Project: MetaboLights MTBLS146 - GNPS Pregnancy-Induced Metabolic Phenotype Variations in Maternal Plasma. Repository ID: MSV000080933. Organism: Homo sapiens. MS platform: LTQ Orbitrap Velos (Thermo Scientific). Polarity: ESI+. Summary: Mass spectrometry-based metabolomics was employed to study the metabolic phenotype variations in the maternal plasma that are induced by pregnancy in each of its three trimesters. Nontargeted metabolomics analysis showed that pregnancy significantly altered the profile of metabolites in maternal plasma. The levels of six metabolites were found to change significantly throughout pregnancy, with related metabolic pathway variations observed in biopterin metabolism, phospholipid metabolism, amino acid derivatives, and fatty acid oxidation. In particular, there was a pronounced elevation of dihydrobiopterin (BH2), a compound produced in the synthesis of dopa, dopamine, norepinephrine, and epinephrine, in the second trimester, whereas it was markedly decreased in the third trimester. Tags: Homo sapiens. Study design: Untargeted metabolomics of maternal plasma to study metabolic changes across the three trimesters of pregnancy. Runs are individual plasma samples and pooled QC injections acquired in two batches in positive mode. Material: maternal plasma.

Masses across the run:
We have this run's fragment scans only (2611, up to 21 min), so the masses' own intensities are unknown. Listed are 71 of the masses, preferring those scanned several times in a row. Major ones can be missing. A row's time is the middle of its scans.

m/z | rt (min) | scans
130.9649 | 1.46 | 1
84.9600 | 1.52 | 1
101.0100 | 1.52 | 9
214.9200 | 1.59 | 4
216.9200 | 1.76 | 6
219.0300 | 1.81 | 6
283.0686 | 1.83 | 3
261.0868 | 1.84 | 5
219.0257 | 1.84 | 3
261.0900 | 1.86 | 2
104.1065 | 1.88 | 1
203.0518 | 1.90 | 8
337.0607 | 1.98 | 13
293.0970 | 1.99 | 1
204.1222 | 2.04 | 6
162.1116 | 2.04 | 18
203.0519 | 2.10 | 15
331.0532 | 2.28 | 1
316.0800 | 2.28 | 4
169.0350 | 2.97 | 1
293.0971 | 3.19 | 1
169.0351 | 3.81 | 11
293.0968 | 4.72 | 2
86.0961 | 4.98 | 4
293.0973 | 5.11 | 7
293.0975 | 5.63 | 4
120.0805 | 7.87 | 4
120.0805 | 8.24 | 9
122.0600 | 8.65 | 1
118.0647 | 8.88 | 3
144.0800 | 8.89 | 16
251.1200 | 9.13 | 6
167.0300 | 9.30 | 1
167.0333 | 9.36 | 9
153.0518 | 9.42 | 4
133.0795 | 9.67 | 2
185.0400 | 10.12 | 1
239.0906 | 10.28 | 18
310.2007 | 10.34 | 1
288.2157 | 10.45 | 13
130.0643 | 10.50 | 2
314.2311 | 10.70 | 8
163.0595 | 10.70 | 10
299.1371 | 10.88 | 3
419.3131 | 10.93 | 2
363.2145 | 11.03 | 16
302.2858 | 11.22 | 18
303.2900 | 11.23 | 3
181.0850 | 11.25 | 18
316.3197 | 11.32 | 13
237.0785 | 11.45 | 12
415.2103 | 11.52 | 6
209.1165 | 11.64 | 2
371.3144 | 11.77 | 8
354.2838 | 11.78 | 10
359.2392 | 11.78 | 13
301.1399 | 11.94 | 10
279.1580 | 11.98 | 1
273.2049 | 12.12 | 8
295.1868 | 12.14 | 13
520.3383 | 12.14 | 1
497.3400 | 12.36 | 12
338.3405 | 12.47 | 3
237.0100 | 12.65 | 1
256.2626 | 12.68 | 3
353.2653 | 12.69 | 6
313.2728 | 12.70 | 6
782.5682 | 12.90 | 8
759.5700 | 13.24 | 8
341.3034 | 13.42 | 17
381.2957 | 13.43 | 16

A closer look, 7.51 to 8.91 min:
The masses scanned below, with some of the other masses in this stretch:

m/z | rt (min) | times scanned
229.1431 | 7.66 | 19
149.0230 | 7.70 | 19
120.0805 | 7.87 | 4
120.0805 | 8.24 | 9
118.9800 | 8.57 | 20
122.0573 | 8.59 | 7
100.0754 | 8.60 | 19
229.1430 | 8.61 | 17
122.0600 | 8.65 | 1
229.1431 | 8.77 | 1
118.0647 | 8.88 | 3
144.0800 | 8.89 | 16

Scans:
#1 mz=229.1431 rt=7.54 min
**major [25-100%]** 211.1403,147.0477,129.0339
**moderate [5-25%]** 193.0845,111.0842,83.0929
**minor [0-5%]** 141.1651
Composition C12H21O4+; not identified further. A better scan would help confirm this. Some main peaks are unassigned, so the spectrum may be mixed.

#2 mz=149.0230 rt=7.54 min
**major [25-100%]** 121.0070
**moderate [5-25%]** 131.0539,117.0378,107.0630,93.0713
Best ion formula, uncertain: C8H5O3+. A better scan would help confirm this. Some main peaks are unassigned, so the spectrum may be mixed.

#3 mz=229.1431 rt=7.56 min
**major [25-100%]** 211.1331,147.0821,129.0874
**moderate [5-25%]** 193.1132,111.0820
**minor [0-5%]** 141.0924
Likely formula C12H20O4 ([M+H]+, ion C12H21O4+).
Fragment ions: 111.0820 C7H11O+ | 141.0924 C8H13O2+ | 211.1331 C12H19O3+

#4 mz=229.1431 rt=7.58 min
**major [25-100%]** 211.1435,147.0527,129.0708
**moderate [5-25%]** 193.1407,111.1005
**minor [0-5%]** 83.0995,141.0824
Best ion formula, uncertain: C12H21O4+. A better scan would help confirm this. Some main peaks are unassigned, so the spectrum may be mixed.

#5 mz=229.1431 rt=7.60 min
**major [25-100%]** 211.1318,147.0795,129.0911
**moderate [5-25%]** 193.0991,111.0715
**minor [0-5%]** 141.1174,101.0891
Best ion formula, uncertain: C12H21O4+. A better scan would help confirm this.
Fragment ions: 129.0911 C7H13O2+ | 147.0795 C10H11O+ | 211.1318 C12H19O3+

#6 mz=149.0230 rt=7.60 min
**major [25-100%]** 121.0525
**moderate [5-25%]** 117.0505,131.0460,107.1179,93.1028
Best ion formula, uncertain: C8H5O3+. A better scan would help confirm this. Some main peaks are unassigned, so the spectrum may be mixed.

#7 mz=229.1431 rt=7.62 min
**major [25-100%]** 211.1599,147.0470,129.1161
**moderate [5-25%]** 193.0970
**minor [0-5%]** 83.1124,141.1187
Best ion formula, uncertain: C12H21O4+. A better scan would help confirm this. Some main peaks are unassigned, so the spectrum may be mixed.

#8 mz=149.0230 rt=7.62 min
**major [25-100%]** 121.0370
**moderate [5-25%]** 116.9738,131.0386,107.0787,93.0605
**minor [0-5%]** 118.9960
Best ion formula, uncertain: C8H5O3+. A better scan would help confirm this. Some main peaks are unassigned, so the spectrum may be mixed.

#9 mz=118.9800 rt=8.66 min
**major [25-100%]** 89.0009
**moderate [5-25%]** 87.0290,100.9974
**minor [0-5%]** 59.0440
Reads as inorganic or metal-containing ion. A better scan would help confirm this.

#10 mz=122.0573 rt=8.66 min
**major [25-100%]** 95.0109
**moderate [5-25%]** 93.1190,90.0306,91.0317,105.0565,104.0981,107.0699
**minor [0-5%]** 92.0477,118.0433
Best ion formula, uncertain: C5H9NNaO+. Another ion of the same compound would help confirm this. Some main peaks are unassigned, so the spectrum may be mixed.

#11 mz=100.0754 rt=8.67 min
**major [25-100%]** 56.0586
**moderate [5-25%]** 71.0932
Best ion formula, uncertain: C5H10NO+. A better scan would help confirm this. Some main peaks are unassigned, so the spectrum may be mixed.

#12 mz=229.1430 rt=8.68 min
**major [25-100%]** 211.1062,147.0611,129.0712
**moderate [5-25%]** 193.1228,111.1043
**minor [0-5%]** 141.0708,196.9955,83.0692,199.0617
Best ion formula, uncertain: C12H21O4+. A better scan would help confirm this. Some main peaks are unassigned, so the spectrum may be mixed.

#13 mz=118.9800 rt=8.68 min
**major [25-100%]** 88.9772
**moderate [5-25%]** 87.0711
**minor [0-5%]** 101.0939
Reads as inorganic or metal-containing ion. A better scan would help confirm this.

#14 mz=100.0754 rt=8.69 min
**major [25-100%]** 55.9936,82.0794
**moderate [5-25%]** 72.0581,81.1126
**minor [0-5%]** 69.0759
Best ion formula, uncertain: C5H10NO+. A better scan would help confirm this. Some main peaks are unassigned, so the spectrum may be mixed.

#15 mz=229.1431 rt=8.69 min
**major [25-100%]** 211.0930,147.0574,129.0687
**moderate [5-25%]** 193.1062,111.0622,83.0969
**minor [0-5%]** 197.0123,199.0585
Composition C12H21O4+; not identified further. A better scan would help confirm this. Some main peaks are unassigned, so the spectrum may be mixed.

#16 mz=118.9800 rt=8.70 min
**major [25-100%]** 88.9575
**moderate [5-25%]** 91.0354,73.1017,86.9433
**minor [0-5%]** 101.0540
Reads as inorganic or metal-containing ion. A better scan would help confirm this.

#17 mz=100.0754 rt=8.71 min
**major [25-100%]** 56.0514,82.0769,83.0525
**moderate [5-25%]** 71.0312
Best ion formula, uncertain: C5H10NO+. Some main peaks are unassigned, so the spectrum may be mixed.

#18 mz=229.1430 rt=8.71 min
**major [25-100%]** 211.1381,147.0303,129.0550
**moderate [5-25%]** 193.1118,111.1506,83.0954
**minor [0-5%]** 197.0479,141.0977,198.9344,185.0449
Best ion formula, uncertain: C12H21O4+. A better scan would help confirm this. Some main peaks are unassigned, so the spectrum may be mixed.

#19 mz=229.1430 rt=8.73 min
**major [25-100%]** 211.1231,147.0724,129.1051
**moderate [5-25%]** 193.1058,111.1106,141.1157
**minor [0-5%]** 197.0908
Best ion formula, uncertain: C12H21O4+. A better scan would help confirm this. Some main peaks are unassigned, so the spectrum may be mixed.

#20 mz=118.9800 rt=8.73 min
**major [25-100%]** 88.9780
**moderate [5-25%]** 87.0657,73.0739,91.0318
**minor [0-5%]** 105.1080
Reads as inorganic or metal-containing ion. A better scan would help confirm this.

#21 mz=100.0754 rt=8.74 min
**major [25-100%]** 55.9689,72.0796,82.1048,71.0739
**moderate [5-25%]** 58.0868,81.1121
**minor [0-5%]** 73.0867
Best ion formula, uncertain: C5H10NO+. Some main peaks are unassigned, so the spectrum may be mixed.

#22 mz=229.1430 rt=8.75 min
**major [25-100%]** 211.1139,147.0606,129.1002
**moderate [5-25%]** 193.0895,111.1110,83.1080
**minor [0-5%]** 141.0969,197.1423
Composition C12H21O4+; not identified further. A better scan would help confirm this. Some main peaks are unassigned, so the spectrum may be mixed.

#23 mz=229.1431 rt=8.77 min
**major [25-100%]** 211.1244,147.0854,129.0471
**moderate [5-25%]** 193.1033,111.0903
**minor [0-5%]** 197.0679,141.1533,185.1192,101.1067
Best ion formula, uncertain: C12H21O4+. A better scan would help confirm this. Some main peaks are unassigned, so the spectrum may be mixed.

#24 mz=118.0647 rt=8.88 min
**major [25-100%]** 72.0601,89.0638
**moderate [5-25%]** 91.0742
Best ion formula, uncertain: C8H8N+. A better scan would help confirm this.

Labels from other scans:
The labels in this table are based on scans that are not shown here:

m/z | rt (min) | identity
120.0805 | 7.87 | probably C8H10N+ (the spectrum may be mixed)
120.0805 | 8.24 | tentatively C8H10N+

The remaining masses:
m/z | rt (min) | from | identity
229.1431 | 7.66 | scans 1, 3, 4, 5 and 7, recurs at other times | probably C12H20O4 [M+H]+ (perhaps background, or a peak's tail)
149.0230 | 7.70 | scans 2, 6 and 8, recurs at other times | tentatively C8H5O3+ (the spectrum may be mixed) (perhaps background, or a peak's tail)
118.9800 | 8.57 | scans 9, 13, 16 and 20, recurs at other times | probably an inorganic or metal-containing ion (perhaps background, or a peak's tail)
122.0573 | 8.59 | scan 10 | tentatively C5H9NNaO+ (the spectrum may be mixed)
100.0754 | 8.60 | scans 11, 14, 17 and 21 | tentatively C5H10NO+ (the spectrum may be mixed)
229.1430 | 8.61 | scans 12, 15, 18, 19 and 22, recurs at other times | tentatively C12H21O4+ (the spectrum may be mixed) (perhaps background, or a peak's tail)
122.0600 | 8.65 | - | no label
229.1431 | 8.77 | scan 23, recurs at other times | tentatively C12H21O4+ (the spectrum may be mixed) (perhaps background, or a peak's tail)
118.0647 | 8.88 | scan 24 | tentatively C8H8N+
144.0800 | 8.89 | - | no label